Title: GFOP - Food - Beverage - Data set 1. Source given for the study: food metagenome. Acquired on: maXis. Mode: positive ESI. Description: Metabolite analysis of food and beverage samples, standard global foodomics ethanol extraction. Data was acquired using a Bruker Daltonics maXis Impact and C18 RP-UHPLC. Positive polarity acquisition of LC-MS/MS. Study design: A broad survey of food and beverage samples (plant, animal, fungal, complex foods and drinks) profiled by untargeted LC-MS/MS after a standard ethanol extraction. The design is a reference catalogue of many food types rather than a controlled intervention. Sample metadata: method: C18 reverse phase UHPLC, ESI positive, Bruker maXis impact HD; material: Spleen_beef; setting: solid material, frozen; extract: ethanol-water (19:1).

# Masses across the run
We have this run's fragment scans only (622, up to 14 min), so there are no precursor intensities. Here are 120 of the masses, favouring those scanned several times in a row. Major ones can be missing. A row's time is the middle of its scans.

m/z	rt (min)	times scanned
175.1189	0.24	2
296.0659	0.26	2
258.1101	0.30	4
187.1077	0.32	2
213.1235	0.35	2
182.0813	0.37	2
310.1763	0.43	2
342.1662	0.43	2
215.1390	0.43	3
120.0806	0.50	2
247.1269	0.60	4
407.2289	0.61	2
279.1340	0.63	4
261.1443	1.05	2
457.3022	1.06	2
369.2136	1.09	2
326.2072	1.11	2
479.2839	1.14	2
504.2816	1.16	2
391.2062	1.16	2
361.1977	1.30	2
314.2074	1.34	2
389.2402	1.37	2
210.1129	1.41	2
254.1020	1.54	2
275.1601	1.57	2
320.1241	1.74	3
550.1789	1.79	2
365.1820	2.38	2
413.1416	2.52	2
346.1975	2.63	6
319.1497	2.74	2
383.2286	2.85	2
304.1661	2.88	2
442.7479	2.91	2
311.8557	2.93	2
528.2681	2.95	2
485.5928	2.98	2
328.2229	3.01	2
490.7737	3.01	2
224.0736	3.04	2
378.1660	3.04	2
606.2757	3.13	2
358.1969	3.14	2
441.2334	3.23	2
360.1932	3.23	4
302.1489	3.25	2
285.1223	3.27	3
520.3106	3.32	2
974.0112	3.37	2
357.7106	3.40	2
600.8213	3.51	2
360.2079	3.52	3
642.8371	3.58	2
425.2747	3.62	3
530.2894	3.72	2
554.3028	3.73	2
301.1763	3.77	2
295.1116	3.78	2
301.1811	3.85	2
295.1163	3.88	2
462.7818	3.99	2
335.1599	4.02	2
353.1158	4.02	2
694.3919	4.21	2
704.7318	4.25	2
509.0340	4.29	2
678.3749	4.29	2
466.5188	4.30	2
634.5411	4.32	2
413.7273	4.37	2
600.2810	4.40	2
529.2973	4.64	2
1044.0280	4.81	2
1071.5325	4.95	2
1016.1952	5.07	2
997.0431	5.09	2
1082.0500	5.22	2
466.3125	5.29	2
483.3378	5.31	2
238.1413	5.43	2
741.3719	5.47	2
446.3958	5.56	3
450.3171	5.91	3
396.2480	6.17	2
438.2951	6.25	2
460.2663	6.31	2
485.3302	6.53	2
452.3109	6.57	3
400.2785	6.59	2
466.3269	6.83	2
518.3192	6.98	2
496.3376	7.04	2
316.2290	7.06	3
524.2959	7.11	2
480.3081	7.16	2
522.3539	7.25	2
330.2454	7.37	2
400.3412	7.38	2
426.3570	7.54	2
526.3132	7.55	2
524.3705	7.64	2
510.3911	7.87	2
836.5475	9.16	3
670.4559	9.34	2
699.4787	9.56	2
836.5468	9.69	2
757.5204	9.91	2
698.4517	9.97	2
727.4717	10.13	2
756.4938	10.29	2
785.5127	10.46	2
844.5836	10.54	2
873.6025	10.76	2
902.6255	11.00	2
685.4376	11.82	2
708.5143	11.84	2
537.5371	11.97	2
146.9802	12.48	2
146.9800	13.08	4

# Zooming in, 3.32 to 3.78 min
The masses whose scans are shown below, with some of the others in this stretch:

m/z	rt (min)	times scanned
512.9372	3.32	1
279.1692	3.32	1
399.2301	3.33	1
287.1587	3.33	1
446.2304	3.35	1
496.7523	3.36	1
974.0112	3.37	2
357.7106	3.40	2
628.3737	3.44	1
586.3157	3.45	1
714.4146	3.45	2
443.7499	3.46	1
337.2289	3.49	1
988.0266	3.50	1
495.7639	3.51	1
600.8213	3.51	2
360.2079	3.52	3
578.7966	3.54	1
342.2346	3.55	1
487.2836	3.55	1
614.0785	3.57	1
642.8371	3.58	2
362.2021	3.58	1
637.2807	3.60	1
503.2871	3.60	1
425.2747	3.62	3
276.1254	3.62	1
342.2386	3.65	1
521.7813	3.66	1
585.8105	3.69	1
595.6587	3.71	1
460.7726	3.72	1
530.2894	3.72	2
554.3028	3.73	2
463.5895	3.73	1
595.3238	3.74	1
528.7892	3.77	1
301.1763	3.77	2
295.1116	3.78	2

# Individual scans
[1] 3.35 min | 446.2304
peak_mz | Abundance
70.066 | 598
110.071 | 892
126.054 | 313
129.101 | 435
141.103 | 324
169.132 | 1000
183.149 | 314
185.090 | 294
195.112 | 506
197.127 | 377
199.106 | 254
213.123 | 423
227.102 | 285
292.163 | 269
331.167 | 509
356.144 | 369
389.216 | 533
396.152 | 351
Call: Likely formula C23H31N3O6 ([M+H]+, ion C23H32N3O6+). A better scan would help confirm this. (p = 0.82).
Fragment ions: 70.066 = C4H8N+ | 110.071 = C5H8N3+ | 126.054 = C6H8NO2+ | 129.101 = C6H13N2O+ | 141.103 = C7H13N2O+ | 169.132 = C9H17N2O+ | 183.149 = C10H19N2O+ | 195.112 = C10H15N2O2+ | 197.127 = C10H17N2O2+ | 199.106 = C9H15N2O3+ | 213.123 = C10H17N2O3+ | 227.102 = C10H15N2O4+ | 292.163 = C15H22N3O3+ (loss of C8H10O3)
Possible structures for C23H31N3O6 [M+H]+ (probability): COc1cc(C(=O)NCCCCNCCCNC(=O)c2ccc(O)c(OC)c2)ccc1O (in silico) (0.11) | O=C(Cc1ccc(O)c(O)c1)NCCCCNCCCNC(=O)Cc1ccc(O)c(O)c1 (0.09) | COc1cccc(C(=O)NCCCCNCCCNC(=O)c2cccc(OC)c2O)c1O (in silico) (0.03) | not listed (0.77)

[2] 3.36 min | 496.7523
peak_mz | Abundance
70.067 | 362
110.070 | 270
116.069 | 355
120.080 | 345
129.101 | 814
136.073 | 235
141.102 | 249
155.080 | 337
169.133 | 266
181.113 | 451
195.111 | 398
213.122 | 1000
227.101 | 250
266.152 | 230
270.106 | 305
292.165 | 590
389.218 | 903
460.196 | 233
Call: By mass alone: 116.069 C5H10NO2+, 70.067 C4H8N+. Commonly read as 70.067 (proline immonium), though other structures fit.

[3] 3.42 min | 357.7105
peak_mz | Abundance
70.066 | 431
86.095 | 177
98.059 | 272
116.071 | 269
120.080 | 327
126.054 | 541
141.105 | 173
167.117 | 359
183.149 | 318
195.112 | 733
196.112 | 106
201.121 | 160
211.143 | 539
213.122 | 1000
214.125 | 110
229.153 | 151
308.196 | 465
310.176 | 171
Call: By mass alone: 116.071 C5H10NO2+, 86.095 C5H12N+, 70.066 C4H8N+. Commonly read as 86.095 (leucine or isoleucine immonium), 70.066 (proline immonium), though other structures fit.

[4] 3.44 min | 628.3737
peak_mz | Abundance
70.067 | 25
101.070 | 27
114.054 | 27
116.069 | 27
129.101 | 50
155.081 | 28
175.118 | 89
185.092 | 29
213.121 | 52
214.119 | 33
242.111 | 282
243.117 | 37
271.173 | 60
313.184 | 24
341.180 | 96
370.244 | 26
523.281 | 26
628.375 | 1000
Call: By mass alone: 116.069 C5H10NO2+, 101.070 C4H9N2O+.

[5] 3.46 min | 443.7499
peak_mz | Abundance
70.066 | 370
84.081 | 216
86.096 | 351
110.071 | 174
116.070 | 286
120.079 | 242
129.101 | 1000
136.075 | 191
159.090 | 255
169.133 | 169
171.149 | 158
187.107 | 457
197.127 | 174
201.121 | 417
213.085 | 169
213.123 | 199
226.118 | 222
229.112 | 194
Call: By mass alone: 116.070 C5H10NO2+, 86.096 C5H12N+, 84.081 C5H10N+, 70.066 C4H8N+. Commonly read as 86.096 (leucine or isoleucine immonium), 84.081 (lysine or pipecolate immonium), 70.066 (proline immonium), though other structures fit.

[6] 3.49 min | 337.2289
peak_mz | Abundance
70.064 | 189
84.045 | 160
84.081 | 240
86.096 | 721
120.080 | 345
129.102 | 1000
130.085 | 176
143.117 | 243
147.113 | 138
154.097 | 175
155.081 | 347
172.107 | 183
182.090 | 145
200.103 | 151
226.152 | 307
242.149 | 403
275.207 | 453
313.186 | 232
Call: By mass alone: 86.096 C5H12N+, 84.081 C5H10N+, 84.045 C4H6NO+, 70.064 C4H8N+. Commonly read as 86.096 (leucine or isoleucine immonium), 84.081 (lysine or pipecolate immonium), 84.045 (glutamate or glutamine fragment), though other structures fit.

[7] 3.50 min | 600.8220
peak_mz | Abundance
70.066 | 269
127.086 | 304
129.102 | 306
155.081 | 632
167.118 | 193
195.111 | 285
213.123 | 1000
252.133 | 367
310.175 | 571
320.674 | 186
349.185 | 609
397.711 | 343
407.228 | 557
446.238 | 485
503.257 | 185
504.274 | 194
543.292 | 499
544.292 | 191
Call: By mass alone: 70.066 C4H8N+. Commonly read as 70.066 (proline immonium), though other structures fit.

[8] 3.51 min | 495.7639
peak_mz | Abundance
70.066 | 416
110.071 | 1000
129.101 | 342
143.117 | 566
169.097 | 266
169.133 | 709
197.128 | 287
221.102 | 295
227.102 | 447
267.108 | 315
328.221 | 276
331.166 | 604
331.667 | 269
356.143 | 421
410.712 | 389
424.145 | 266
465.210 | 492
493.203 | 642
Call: By mass alone: 70.066 C4H8N+. Commonly read as 70.066 (proline immonium), though other structures fit.

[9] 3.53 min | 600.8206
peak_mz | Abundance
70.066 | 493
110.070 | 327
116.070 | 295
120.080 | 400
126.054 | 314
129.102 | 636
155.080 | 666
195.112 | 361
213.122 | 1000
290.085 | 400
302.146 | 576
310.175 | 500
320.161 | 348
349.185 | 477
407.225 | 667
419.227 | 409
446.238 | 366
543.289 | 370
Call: By mass alone: 116.070 C5H10NO2+, 70.066 C4H8N+. Commonly read as 70.066 (proline immonium), though other structures fit.

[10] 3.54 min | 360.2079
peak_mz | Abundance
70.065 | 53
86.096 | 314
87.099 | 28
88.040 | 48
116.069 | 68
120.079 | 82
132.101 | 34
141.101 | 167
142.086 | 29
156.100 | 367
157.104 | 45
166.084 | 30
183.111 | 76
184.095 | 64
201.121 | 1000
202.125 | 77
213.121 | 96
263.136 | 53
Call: Composition C16H30N3O6+; not identified further.

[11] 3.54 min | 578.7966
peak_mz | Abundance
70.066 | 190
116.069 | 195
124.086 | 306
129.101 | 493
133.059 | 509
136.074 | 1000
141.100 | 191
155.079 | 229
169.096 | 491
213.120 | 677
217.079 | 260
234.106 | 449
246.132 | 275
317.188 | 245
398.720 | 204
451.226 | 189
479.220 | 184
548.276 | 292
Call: By mass alone: 116.069 C5H10NO2+, 70.066 C4H8N+. Commonly read as 70.066 (proline immonium), though other structures fit.

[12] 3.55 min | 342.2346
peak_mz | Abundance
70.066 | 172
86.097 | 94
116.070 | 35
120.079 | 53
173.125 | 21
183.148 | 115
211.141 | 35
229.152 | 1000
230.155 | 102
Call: [M+H]+ of C17H31N3O4: diprotin A, CCC(C)C(N)C(=O)N1CCCC1C(=O)NC(C(=O)O)C(C)CC, or an isomer much like it. (p = 0.97). Likely class: Carboxylic acids and derivatives.
Fragment ions: 70.066 = C4H8N+ | 86.097 = C5H12N+ | 183.148 = C10H19N2O+ (loss of C7H13NO3) | 229.152 = C11H21N2O3+ (loss of C6H11NO)
Possible structures for C17H31N3O4 [M+H]+ (probability): diprotin A, CCC(C)C(N)C(=O)N1CCCC1C(=O)NC(C(=O)O)C(C)CC (0.15) | Leu-Pro-Ile, CCC(C)C(NC(=O)C1CCCN1C(=O)C(N)CC(C)C)C(=O)O (0.04) | Ile-Pro-Leu, CCC(C)C(N)C(=O)N1CCCC1C(=O)NC(CC(C)C)C(=O)O (0.04) | not listed (0.77)

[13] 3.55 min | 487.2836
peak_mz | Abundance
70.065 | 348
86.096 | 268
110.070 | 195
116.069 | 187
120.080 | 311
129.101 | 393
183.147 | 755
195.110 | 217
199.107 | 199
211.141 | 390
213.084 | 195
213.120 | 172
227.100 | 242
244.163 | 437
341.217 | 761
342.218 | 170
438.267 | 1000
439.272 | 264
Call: By mass alone: 116.069 C5H10NO2+, 86.096 C5H12N+, 70.065 C4H8N+. Commonly read as 86.096 (leucine or isoleucine immonium), 70.065 (proline immonium), though other structures fit.

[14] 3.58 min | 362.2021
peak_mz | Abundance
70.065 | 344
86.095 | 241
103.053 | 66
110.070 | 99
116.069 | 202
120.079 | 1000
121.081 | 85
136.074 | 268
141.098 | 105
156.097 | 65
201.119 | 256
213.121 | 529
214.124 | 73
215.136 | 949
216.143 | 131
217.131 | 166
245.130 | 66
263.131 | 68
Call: Precursor loses C6H10O4 to 216.143. By mass alone: 86.095 C5H12N+, 70.065 C4H8N+. Commonly read as 86.095 (leucine or isoleucine immonium), 70.065 (proline immonium), though other structures fit.

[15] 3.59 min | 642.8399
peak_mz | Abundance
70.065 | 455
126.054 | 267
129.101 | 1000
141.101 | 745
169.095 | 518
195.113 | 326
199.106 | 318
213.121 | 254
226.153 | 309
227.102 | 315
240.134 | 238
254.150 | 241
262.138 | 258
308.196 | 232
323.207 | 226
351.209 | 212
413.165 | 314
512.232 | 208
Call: By mass alone: 70.065 C4H8N+. Commonly read as 70.065 (proline immonium), though other structures fit.

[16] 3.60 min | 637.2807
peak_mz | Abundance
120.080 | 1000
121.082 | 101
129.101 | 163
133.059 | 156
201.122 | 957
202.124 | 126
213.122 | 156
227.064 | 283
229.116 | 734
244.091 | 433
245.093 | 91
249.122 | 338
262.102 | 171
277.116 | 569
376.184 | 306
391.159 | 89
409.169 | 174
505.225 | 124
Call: No confident match or formula.

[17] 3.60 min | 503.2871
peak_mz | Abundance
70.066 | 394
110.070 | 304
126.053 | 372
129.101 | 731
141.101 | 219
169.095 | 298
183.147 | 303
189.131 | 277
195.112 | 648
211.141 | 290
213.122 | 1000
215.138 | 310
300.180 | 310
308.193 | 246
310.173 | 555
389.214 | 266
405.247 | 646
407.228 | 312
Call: By mass alone: 70.066 C4H8N+. Commonly read as 70.066 (proline immonium), though other structures fit.

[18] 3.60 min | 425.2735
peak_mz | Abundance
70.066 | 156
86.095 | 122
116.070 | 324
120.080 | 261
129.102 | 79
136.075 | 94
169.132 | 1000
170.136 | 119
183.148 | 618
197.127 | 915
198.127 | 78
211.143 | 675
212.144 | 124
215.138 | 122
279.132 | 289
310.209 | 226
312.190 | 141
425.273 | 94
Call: Likely formula C21H36N4O5 ([M+H]+, ion C21H37N4O5+). (p = 0.96).
Fragment ions: 70.066 = C4H8N+ | 86.095 = C5H12N+ | 116.070 = C5H10NO2+ | 120.080 = C8H10N+ | 129.102 = C6H13N2O+ | 136.075 = C8H10NO+ | 169.132 = C9H17N2O+ | 183.148 = C10H19N2O+ | 197.127 = C10H17N2O2+ | 198.127 = C14H16N+ | 211.143 = C11H19N2O2+ | 215.138 = C10H19N2O3+ | 279.132 = C14H19N2O4+ (loss of C7H18N2O) | 310.209 = C16H28N3O3+ (loss of C5H9NO2) | 312.190 = C15H26N3O4+ (loss of C6H11NO) | 425.273 = C21H37N4O5+ precursor
Possible structures for C21H36N4O5 [M+H]+ (probability): CC(C)CC(N)C(=O)N1CCCC1C(=O)NC(C(=O)N1CCCC1C(=O)O)C(C)C (in silico) (0.14) | CCC(C)C(N)C(=O)N1CCCC1C(=O)NC(C(=O)N1CCCC1C(=O)O)C(C)C (in silico) (0.04) | not listed (0.82)

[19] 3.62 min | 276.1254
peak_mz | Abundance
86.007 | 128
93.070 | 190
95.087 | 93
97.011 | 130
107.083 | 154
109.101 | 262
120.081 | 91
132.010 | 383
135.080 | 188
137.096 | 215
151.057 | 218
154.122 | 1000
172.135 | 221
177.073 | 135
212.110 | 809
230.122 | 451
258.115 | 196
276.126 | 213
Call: Tentatively 2-(7-carboxyheptyl)-1,3-thiazolidine-4-carboxylic acid, O=C(O)CCCCCCCC1NC(C(=O)O)CS1 (C12H21NO4S, [M+H]+). (p = 0.66). Likely class: Carboxylic acids and derivatives.
Fragment ions: 86.007 = C3H4NS+ (loss of C9H18O4) | 93.070 = C7H9+ (loss of C5H13NO4S) | 97.011 = C5H5S+ (loss of C7H17NO4) | 109.101 = C8H13+ (loss of C4H9NO4S) | 120.081 = C8H10N+ | 132.010 = C4H6NO2S+ (loss of C8H16O2) | 135.080 = C9H11O+ | 137.096 = C9H13O+ (loss of C3H9NO3S) | 151.057 = C9H11S+ | 154.122 = C9H16NO+ (loss of C3H6O3S) | 177.073 = C11H13S+ | 212.110 = C11H18NOS+ (loss of CH2O2 + H2O) | 230.122 = C11H20NO2S+ (loss of CH2O2) | 258.115 = C12H20NO3S+ (loss of H2O) | 276.126 = C12H22NO4S+ precursor
Possible structures for C12H21NO4S [M+H]+ (probability): 2-(7-carboxyheptyl)-1,3-thiazolidine-4-carboxylic acid, O=C(O)CCCCCCCC1NC(C(=O)O)CS1 (0.66) | not listed (0.34)

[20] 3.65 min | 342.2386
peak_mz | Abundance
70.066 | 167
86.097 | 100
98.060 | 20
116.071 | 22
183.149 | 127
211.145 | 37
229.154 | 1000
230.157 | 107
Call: diprotin A, C17H31N3O4, [M+H]+, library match (level 2). SMILES CCC(C)C(N)C(=O)N1CCCC1C(=O)NC(C(=O)O)C(C)CC Isomers are not excluded. Compound class: Organic acids and derivatives > Carboxylic acids and derivatives.
Fragment ions: 70.066 = C4H8N+ | 86.097 = C5H12N+ | 98.060 = C5H8NO+ | 183.149 = C10H19N2O+ (loss of C7H13NO3) | 211.145 = C11H19N2O2+ (loss of C6H13NO2) | 229.154 = C11H21N2O3+ (loss of C6H11NO)

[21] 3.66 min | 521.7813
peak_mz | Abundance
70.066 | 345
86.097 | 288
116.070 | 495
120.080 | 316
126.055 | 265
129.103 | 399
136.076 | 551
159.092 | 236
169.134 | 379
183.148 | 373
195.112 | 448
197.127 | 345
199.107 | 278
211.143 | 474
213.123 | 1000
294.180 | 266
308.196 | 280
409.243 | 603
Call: By mass alone: 129.103 C6H13N2O+, 116.070 C5H10NO2+, 86.097 C5H12N+, 70.066 C4H8N+. Commonly read as 86.097 (leucine or isoleucine immonium), 70.066 (proline immonium), though other structures fit.

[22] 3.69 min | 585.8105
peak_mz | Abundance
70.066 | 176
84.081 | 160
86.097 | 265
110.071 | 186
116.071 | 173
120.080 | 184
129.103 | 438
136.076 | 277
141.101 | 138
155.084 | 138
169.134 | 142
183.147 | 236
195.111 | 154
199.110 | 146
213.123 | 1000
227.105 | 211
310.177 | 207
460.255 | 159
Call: By mass alone: 116.071 C5H10NO2+, 86.097 C5H12N+, 84.081 C5H10N+, 70.066 C4H8N+. Commonly read as 86.097 (leucine or isoleucine immonium), 84.081 (lysine or pipecolate immonium), 70.066 (proline immonium), though other structures fit.

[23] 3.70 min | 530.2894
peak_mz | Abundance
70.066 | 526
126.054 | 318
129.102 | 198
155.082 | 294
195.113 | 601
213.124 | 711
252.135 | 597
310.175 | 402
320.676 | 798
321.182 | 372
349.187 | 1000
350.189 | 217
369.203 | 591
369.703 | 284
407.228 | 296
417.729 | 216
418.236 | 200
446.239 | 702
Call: By mass alone: 70.066 C4H8N+. Commonly read as 70.066 (proline immonium), though other structures fit.

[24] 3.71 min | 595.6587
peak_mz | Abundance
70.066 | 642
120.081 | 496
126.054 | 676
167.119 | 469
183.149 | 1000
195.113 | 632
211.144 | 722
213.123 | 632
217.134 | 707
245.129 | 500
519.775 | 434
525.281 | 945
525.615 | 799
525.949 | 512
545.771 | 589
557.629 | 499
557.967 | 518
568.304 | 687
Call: By mass alone: 167.119 C9H15N2O+, 120.081 C8H10N+, 70.066 C4H8N+. Commonly read as 120.081 (phenylalanine immonium), 70.066 (proline immonium), though other structures fit.

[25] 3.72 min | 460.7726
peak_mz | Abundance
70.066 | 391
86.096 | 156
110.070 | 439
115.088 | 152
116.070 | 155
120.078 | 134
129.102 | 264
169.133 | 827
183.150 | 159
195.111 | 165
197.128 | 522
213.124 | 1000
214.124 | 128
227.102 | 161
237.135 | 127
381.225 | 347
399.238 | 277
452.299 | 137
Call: By mass alone: 116.070 C5H10NO2+, 115.088 C5H11N2O+, 86.096 C5H12N+, 70.066 C4H8N+. Commonly read as 86.096 (leucine or isoleucine immonium), 70.066 (proline immonium), though other structures fit.

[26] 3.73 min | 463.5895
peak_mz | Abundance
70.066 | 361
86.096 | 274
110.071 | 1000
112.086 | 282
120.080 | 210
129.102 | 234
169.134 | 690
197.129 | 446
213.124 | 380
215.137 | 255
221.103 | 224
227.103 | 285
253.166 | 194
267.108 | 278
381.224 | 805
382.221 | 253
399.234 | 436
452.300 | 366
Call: By mass alone: 86.096 C5H12N+, 70.066 C4H8N+. Commonly read as 86.096 (leucine or isoleucine immonium), 70.066 (proline immonium), though other structures fit.

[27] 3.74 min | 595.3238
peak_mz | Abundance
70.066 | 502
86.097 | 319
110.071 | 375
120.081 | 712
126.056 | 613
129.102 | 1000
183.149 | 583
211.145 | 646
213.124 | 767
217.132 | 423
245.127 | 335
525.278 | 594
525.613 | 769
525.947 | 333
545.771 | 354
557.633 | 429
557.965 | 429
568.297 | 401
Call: By mass alone: 120.081 C8H10N+, 86.097 C5H12N+, 70.066 C4H8N+. Commonly read as 120.081 (phenylalanine immonium), 86.097 (leucine or isoleucine immonium), 70.066 (proline immonium), though other structures fit.

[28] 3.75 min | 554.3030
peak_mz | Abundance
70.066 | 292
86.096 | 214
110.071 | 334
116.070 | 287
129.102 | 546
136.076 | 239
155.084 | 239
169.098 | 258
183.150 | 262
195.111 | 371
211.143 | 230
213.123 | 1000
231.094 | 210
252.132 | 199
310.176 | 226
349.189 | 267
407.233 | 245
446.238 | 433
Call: By mass alone: 116.070 C5H10NO2+, 86.096 C5H12N+, 70.066 C4H8N+. Commonly read as 86.096 (leucine or isoleucine immonium), 70.066 (proline immonium), though other structures fit.

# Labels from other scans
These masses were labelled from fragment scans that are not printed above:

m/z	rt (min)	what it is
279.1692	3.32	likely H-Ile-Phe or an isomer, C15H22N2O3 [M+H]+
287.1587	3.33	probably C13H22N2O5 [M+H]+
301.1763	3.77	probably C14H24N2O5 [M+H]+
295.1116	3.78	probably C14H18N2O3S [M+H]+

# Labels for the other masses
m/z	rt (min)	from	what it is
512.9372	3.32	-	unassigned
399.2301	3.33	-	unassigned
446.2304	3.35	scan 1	probably C23H31N3O6 [M+H]+
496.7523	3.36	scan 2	unassigned
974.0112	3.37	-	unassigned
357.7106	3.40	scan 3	unassigned
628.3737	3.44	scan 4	unassigned
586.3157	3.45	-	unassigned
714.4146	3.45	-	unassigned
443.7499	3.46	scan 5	unassigned
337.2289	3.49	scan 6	unassigned
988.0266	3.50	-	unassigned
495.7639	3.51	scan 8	unassigned
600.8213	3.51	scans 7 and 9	unassigned
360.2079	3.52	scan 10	probably C16H30N3O6+
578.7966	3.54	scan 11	unassigned
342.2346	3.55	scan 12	diprotin A or an isomer, C17H31N3O4 [M+H]+
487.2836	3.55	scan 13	unassigned
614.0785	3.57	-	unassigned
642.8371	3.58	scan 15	unassigned
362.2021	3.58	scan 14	unassigned
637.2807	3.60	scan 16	unassigned
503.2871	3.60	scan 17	unassigned
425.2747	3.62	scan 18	probably C21H36N4O5 [M+H]+
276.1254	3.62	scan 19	tentatively 2-(7-carboxyheptyl)-1,3-thiazolidine-4-carboxylic acid, C12H21NO4S [M+H]+
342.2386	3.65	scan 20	putatively diprotin A or an isomer, C17H31N3O4 [M+H]+
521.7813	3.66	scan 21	unassigned
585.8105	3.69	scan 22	unassigned
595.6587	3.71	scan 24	unassigned
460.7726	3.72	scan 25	unassigned
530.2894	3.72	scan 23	unassigned
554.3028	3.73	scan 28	unassigned
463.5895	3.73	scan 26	unassigned
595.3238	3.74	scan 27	unassigned
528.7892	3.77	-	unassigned